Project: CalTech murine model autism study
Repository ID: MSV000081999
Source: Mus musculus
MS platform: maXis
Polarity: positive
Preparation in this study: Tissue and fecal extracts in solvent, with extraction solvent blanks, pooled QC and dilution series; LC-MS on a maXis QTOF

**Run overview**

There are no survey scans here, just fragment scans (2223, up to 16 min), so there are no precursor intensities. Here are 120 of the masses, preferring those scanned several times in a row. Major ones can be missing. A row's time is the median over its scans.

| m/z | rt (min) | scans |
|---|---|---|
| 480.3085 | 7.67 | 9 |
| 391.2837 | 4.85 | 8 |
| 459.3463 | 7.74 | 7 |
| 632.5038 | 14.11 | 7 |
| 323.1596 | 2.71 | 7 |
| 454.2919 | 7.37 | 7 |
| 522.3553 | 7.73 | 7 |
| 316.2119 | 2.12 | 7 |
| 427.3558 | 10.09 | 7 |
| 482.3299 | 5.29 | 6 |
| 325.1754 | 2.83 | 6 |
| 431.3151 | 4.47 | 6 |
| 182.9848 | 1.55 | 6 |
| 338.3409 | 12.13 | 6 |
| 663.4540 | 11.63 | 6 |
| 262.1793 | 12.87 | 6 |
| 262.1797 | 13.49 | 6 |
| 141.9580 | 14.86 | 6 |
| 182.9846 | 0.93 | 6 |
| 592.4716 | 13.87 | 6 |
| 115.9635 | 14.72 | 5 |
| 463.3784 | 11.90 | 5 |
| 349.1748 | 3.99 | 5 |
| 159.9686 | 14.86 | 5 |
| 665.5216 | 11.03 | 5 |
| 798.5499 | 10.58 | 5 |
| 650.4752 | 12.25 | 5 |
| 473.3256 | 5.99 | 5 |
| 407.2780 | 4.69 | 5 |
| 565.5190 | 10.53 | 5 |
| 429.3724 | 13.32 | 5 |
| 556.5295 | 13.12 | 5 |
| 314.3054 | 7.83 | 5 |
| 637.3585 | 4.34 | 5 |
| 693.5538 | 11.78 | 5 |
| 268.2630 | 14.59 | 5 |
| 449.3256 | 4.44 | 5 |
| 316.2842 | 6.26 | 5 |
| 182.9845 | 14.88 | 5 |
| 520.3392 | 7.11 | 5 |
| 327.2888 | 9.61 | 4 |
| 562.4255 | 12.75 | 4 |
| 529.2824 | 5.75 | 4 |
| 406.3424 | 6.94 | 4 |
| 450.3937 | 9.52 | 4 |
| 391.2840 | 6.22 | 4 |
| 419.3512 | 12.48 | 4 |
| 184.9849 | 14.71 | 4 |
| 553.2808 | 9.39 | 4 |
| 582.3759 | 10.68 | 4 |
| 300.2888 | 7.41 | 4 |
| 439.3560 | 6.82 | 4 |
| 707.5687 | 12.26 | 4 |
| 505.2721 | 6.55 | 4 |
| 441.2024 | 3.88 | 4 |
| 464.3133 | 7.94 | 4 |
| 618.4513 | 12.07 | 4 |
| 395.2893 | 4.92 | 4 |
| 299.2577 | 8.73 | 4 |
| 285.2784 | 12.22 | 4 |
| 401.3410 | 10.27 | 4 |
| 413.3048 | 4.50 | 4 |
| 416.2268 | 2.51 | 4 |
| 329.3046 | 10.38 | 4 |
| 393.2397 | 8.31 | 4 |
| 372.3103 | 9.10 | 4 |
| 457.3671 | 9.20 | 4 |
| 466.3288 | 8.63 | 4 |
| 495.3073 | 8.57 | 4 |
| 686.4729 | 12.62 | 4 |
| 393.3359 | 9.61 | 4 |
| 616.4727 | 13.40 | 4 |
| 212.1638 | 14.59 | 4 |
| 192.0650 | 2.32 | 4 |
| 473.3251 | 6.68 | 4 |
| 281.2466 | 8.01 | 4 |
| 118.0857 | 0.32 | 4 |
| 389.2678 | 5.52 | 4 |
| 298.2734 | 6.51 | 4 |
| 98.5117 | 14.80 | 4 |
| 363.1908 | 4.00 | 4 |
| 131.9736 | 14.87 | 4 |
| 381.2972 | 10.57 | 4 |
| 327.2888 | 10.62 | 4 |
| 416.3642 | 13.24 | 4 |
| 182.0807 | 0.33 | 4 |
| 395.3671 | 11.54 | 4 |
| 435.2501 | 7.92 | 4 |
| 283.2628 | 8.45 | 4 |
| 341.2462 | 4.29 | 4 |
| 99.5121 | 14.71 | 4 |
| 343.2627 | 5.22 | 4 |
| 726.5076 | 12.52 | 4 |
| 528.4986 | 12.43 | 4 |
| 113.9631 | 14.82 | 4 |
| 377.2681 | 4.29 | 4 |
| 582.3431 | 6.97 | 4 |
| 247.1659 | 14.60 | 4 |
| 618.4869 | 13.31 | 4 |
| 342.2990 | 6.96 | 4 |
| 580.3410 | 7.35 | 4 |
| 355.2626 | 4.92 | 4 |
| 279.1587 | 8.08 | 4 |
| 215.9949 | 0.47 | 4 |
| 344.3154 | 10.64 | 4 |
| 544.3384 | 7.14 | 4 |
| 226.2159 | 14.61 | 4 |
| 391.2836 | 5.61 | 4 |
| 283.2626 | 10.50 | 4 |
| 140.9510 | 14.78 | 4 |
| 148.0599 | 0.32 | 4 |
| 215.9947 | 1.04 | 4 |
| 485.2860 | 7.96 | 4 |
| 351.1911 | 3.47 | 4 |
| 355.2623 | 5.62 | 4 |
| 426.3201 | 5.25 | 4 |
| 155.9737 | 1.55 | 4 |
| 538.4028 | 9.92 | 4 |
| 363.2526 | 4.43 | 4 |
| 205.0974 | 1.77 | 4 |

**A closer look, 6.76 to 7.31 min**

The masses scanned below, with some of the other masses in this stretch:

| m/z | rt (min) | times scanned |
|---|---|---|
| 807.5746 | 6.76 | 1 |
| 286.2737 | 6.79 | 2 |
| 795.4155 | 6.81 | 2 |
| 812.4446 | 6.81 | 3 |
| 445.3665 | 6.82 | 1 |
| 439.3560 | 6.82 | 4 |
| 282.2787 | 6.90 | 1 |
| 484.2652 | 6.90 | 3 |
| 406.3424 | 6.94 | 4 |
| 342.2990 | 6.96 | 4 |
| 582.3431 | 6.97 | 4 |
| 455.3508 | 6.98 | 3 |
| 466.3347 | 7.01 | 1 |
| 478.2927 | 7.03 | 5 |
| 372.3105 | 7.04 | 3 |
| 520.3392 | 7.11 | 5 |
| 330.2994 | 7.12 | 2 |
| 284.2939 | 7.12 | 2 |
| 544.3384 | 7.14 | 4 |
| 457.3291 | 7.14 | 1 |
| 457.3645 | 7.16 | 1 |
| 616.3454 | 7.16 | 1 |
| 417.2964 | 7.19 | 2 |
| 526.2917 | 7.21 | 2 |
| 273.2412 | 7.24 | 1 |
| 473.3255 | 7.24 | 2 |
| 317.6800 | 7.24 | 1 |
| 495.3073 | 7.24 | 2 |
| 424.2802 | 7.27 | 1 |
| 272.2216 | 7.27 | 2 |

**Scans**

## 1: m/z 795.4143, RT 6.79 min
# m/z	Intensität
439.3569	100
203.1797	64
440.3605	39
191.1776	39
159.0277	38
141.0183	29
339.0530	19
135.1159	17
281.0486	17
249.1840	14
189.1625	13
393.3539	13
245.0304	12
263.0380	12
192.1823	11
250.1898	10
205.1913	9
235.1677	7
[M+H]+ of C41H62O15; a weak lead is Betavulgaroside IV, CC1(C)CCC2(C(=O)O)CCC3(C)C(=CCC4C5(C)CCC(OC6OC(C(=O)O)C(O)C(OC(OCC(=O)O)C(O)C(=O)O)C6O)C(C)(C)C5CCC43C)C2C1 or something close to it.
Peak assignments:
439.3569 = C30H47O2+
339.0530 = C11H15O12+
281.0486 = C9H13O10+
263.0380 = C9H11O9+
249.1840 = C16H25O2+
235.1677 = C15H23O2+
203.1797 = C15H23+
189.1625 = C14H21+
159.0277 = C6H7O5+
141.0183 = C6H5O4+
135.1159 = C10H15+

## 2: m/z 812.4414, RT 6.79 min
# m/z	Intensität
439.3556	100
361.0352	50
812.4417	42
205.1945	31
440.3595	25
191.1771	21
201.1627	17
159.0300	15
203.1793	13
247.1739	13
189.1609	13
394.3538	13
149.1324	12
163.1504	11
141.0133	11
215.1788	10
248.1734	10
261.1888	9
Comes out with scan 1, and the two masses fit one molecule, C41H62O15, as [M+H]+ there and [M+NH4]+ here. The ion is then C41H66NO15+.
Peak assignments:
812.4417 = C41H66NO15+ precursor
439.3556 = C30H47O2+
215.1788 = C16H23+
205.1945 = C15H25+
203.1793 = C15H23+
201.1627 = C15H21+
159.0300 = C9H5NO2+•
149.1324 = C11H17+

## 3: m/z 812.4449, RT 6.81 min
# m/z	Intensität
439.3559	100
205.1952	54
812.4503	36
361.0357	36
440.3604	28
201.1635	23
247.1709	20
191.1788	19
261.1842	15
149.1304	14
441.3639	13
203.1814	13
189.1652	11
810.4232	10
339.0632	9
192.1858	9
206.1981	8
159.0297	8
Appears at about the same time as scan 1, and together they fit one molecule, C41H62O15, as [M+H]+ there and [M+NH4]+ here. So this ion is probably C41H66NO15+.
Peak assignments:
439.3559 = C30H47O2+
261.1842 = C17H25O2+
205.1952 = C15H25+
201.1635 = C15H21+
191.1788 = C14H23+

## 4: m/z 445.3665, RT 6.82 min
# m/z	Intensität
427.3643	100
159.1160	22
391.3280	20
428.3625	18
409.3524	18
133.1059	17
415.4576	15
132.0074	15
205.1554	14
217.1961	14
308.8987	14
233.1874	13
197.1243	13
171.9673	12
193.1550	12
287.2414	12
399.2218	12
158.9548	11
Best ion formula, uncertain: C29H49O3+. Some main peaks are unassigned, so the spectrum may be mixed.

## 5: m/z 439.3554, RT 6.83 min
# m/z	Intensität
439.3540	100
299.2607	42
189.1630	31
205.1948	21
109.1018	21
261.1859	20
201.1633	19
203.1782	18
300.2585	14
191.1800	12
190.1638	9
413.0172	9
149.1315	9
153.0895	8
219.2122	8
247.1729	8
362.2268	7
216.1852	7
Ion formula C30H47O2+; adduct and structure open. A better scan would help confirm this.

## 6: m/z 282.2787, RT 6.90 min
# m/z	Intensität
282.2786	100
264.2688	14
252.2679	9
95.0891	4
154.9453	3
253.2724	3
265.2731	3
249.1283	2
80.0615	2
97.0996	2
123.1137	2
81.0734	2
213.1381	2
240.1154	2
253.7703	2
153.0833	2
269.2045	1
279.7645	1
Ion formula C18H36NO+; adduct and structure open.

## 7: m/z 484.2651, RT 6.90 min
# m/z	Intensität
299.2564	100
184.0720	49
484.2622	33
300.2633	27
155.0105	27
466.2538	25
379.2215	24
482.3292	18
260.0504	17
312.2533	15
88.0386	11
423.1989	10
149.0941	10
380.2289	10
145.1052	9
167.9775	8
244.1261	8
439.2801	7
Tentatively the lipid LPS 15:0 (C21H42NO9P, [M+H]+).
Peak assignments:
484.2622 = C21H43NO9P+ precursor
466.2538 = C21H41NO8P+ (H2O lost)
379.2215 = C18H36O6P+
312.2533 = C18H34NO3+
299.2564 = C18H35O3+
184.0720 = C5H15NO4P+
155.0105 = C3H8O5P+
88.0386 = C3H6NO2+

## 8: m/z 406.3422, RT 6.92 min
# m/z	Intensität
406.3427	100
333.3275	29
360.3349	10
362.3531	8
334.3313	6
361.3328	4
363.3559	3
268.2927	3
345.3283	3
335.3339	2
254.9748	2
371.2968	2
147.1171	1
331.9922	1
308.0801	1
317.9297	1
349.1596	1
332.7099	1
Best ion formula, uncertain: C24H44N3O2+. A better scan would help confirm this.

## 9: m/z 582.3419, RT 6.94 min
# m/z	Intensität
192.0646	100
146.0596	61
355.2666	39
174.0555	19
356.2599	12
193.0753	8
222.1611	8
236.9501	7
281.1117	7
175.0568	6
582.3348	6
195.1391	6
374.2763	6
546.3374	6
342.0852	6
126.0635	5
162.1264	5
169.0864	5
Likely formula C34H47NO7 ([M+H]+, ion C34H48NO7+). Class: Steroids and steroid derivatives. A better scan would help confirm this.
Structure candidates for C34H47NO7 [M+H]+, most likely first:
CC(CCC(=O)O)C1CCC2C3C(O)CC4CC(OC(=O)CC5C(=O)Nc6ccccc65)CCC4(C)C3CC(O)C12C (in silico) 0.15
none of these 0.85
Peak assignments:
582.3348 = C34H48NO7+ precursor
192.0646 = C10H10NO3+
162.1264 = C11H16N+
146.0596 = C9H8NO+

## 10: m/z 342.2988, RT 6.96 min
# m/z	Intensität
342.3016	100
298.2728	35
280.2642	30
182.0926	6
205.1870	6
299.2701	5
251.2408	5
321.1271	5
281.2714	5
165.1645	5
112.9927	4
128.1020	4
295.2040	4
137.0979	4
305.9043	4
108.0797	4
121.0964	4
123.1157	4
Low-mass fragments fit 123.1157 C9H15+, 121.0964 C4H13N2O2+, 108.0797 C7H10N+.

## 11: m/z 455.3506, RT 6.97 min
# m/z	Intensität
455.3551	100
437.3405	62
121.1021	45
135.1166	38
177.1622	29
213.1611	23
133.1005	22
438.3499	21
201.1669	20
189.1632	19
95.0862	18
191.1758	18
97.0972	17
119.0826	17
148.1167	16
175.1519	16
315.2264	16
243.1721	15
Precursor loses H2O to 437.3405. Low-mass fragments fit 135.1166 C10H15+, 133.1005 C10H13+.

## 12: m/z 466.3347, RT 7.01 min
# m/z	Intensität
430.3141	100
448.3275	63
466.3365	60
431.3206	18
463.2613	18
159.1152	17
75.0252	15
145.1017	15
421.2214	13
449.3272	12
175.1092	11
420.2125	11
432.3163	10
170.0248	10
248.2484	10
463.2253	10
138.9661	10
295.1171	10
Precursor loses 2 H2O to 430.3141.

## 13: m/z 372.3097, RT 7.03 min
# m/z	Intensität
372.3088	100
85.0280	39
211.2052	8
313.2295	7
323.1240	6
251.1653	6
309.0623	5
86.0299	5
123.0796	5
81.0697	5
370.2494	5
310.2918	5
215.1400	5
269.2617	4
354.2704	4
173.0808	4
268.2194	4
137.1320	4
Ion formula C21H42NO4+; adduct and structure open. Class: Fatty Acyls.
Peak assignments:
372.3088 = C21H42NO4+ precursor
211.2052 = C14H27O+
173.0808 = C8H13O4+
137.1320 = C10H17+
123.0796 = C8H11O+
85.0280 = C4H5O2+
81.0697 = C6H9+

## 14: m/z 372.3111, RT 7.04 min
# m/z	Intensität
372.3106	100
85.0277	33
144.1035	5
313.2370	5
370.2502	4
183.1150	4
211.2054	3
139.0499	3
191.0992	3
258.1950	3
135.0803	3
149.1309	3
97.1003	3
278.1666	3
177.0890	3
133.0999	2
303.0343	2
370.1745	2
Ion formula C21H42NO4+; adduct and structure open. Class: Fatty Acyls.
Peak assignments:
372.3106 = C21H42NO4+ precursor
313.2370 = C18H33O4+ (C3H9N lost)
211.2054 = C14H27O+
149.1309 = C11H17+
135.0803 = C9H11O+
133.0999 = C10H13+
97.1003 = C7H13+
85.0277 = C4H5O2+

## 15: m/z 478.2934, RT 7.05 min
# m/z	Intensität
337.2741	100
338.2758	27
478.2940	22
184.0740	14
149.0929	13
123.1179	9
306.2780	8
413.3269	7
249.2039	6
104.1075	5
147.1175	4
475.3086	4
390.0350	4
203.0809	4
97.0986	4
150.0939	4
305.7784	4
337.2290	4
Ion formula C23H45NO7P+; adduct and structure open. Class: Glycerophospholipids.
Peak assignments:
478.2940 = C23H45NO7P+ precursor
337.2741 = C21H37O3+
306.2780 = C20H36NO+
249.2039 = C13H29O4+
104.1075 = C5H14NO+

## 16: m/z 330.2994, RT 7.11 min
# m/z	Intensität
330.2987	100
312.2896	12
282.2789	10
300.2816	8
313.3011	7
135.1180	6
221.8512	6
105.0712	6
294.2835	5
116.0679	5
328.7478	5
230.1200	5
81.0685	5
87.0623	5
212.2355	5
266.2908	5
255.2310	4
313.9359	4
Ion formula C19H40NO3+; adduct and structure open.

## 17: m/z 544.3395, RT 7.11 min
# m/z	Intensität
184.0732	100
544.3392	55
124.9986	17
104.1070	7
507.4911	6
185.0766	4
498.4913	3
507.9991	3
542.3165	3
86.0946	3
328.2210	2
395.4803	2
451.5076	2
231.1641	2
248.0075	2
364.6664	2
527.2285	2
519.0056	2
Lipid: LPC 20:4 (C28H50NO7P, [M+H]+). The chain is known only by its carbons and double bonds.
Peak assignments:
544.3392 = C28H51NO7P+ precursor
184.0732 = C5H15NO4P+
124.9986 = C2H6O4P+
104.1070 = C5H14NO+

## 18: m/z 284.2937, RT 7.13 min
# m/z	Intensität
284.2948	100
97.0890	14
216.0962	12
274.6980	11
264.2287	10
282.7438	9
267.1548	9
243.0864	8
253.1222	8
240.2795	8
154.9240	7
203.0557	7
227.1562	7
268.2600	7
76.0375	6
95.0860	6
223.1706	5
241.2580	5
Best ion formula, uncertain: C18H38NO+.

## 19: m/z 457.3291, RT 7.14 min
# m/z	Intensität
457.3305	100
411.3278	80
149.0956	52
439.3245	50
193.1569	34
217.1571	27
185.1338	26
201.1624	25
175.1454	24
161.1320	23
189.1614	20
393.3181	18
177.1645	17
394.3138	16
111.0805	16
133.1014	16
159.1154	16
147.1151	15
Best ion formula, uncertain: C29H45O4+. This ion alone may not settle the call.

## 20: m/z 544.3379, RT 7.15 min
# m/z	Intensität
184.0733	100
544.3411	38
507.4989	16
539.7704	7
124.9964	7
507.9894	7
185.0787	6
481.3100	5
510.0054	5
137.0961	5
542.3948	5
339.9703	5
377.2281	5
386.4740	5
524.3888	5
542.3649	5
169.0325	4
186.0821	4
Likely formula C28H50NO7P ([M+H]+, ion C28H51NO7P+). Class: Glycerophospholipids.
Peak assignments:
544.3411 = C28H51NO7P+ precursor
184.0733 = C5H15NO4P+
137.0961 = C9H13O+

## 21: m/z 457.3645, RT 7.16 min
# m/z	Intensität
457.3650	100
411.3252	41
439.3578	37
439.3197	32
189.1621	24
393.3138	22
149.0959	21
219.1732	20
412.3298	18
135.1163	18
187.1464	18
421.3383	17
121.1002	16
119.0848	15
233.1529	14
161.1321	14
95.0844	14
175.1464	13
Ion formula C30H49O3+; adduct and structure open. A better scan would help confirm this.
Peak assignments:
457.3650 = C30H49O3+ precursor
411.3252 = C28H43O2+ (C2H6O lost)
393.3138 = C28H41O+
233.1529 = C15H21O2+
219.1732 = C15H23O+
189.1621 = C14H21+
161.1321 = C12H17+
149.0959 = C10H13O+
135.1163 = C10H15+
121.1002 = C9H13+
119.0848 = C9H11+
95.0844 = C7H11+

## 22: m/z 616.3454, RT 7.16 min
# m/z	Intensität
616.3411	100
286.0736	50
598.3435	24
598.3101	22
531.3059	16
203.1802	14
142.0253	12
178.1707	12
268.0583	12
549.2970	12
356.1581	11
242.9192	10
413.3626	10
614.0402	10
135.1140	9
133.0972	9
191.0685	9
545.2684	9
Best ion formula, uncertain: C27H55NO12P+. A better scan would help confirm this.

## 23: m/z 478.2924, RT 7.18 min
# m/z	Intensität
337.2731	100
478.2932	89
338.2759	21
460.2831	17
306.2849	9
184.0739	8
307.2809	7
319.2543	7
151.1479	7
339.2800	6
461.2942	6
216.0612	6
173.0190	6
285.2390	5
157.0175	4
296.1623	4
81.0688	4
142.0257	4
Ion formula C23H45NO7P+; adduct and structure open. Class: Glycerophospholipids.
Peak assignments:
478.2932 = C23H45NO7P+ precursor
337.2731 = C21H37O3+
296.1623 = C12H27NO5P+
151.1479 = C11H19+

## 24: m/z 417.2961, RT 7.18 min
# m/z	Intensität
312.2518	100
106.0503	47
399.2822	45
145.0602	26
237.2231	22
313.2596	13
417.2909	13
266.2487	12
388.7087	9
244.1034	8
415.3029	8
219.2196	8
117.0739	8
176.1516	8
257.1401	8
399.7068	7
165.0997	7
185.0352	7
Best ion formula, uncertain: C21H41N2O6+.
Peak assignments:
417.2909 = C21H41N2O6+ precursor
399.2822 = C21H39N2O5+ (H2O lost)
312.2518 = C18H34NO3+
145.0602 = C5H9N2O3+
106.0503 = C3H8NO3+

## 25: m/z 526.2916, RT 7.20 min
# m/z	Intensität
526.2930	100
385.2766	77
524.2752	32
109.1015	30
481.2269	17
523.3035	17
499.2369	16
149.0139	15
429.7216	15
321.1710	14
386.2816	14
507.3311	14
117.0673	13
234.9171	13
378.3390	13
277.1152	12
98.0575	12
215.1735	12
Best ion formula, uncertain: C30H36N7O2+.

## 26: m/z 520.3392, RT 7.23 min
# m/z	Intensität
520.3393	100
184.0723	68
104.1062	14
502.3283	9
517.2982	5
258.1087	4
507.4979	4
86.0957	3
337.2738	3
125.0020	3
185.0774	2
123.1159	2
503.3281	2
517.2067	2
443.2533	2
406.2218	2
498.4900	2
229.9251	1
LPC 18:2, C26H50NO7P, [M+H]+; lysophosphatidylcholine by its class-specific fragments. The chain is known only by its carbons and double bonds.
Peak assignments:
520.3393 = C26H51NO7P+ precursor
502.3283 = C26H49NO6P+ (H2O lost)
337.2738 = C21H37O3+
258.1087 = C8H21NO6P+
184.0723 = C5H15NO4P+
104.1062 = C5H14NO+
86.0957 = C5H12N+

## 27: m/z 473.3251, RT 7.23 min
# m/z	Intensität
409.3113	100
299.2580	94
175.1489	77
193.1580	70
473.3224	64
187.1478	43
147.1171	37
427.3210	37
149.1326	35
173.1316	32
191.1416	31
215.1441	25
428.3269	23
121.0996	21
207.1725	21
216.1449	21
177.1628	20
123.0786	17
Likely formula C29H44O5 ([M+H]+, ion C29H45O5+).

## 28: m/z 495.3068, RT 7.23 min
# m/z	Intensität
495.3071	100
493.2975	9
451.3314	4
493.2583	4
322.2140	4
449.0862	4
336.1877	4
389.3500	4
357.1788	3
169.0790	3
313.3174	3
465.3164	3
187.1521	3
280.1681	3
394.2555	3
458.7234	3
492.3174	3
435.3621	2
Appears at about the same time as scan 27, and the two masses fit one molecule, C29H44O5, as [M+H]+ there and [M+Na]+ here. So this ion is probably C29H44NaO5+.

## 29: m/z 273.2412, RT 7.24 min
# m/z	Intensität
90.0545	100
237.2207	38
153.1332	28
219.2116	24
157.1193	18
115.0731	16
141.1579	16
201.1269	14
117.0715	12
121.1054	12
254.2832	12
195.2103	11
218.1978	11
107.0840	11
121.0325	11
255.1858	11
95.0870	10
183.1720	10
Best ion formula, uncertain: C16H33O3+. A better scan would help confirm this. Some main peaks are unassigned, so the spectrum may be mixed.

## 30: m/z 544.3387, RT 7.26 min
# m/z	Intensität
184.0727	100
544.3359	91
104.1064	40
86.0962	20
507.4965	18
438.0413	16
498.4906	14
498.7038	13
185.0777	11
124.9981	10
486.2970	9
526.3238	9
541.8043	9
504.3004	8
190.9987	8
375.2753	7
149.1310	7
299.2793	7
lysophosphatidylcholine; LPC 20:4; C28H50NO7P; [M+H]+.
Peak assignments:
544.3359 = C28H51NO7P+ precursor
486.2970 = C25H45NO6P+ (C3H6O lost)
184.0727 = C5H15NO4P+
149.1310 = C11H17+
104.1064 = C5H14NO+
86.0962 = C5H12N+

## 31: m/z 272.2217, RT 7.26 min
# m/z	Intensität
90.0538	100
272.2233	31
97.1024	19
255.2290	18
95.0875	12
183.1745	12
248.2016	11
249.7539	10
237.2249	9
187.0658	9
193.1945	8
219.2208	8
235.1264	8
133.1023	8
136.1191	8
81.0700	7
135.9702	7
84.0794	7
Likely formula C15H29NO3 ([M+H]+, ion C15H30NO3+). Class: Carboxylic acids and derivatives.
Peak assignments:
272.2233 = C15H30NO3+ precursor
193.1945 = C14H25+ (CH5NO3 lost)
183.1745 = C12H23O+ (C3H7NO2 lost)
90.0538 = C3H8NO2+
81.0700 = C6H9+

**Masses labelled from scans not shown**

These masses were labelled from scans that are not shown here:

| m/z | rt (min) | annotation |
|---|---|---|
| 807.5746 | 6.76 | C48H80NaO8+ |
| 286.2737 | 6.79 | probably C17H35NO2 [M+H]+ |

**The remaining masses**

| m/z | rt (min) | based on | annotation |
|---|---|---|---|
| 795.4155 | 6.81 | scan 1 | tentatively Betavulgaroside IV or an isomer, C41H62O15 [M+H]+ |
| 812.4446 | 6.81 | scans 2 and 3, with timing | probably [M+NH4]+ of the molecule that gives 795.4155 (tentatively Betavulgaroside IV or an isomer) |
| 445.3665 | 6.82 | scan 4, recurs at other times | tentatively C29H49O3+ (the spectrum may be mixed) (perhaps background, or a peak's tail) |
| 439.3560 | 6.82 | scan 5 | probably C30H47O2+ |
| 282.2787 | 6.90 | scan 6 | probably C18H36NO+ |
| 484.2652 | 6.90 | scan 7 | tentatively LPS 15:0, C21H42NO9P [M+H]+ |
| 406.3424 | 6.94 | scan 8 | tentatively C24H44N3O2+ |
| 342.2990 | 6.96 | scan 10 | unknown |
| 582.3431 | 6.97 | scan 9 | probably C34H47NO7 [M+H]+ |
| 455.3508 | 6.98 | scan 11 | unknown |
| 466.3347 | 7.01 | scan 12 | unknown |
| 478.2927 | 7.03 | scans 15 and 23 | C23H45NO7P+ |
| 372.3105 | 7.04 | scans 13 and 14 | C21H42NO4+ |
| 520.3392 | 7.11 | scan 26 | LPC 18:2, C26H50NO7P [M+H]+ |
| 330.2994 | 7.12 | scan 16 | probably C19H40NO3+ |
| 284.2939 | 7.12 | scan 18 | tentatively C18H38NO+ |
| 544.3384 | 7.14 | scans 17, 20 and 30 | LPC 20:4, C28H50NO7P [M+H]+ |
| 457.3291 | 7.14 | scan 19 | tentatively C29H45O4+ |
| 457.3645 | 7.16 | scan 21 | probably C30H49O3+ |
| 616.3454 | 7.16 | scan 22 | tentatively C27H55NO12P+ |
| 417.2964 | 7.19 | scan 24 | tentatively C21H41N2O6+ |
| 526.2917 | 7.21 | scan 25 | tentatively C30H36N7O2+ |
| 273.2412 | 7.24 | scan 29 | tentatively C16H33O3+ (the spectrum may be mixed) |
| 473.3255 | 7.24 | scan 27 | probably C29H44O5 [M+H]+ |
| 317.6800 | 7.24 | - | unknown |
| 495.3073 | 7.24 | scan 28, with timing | probably [M+Na]+ of the molecule that gives 473.3255 (C29H44O5) |
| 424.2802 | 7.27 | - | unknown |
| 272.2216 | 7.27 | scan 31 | probably C15H29NO3 [M+H]+ |

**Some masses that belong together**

- At 6.81 min, 2 masses probably come from one molecule, tentatively Betavulgaroside IV or an isomer (C41H62O15): 795.4155 [M+H]+ and 812.4446 [M+NH4]+.
- At 7.24 min, 2 masses probably come from one molecule, C29H44O5: 473.3255 [M+H]+ and 495.3073 [M+Na]+.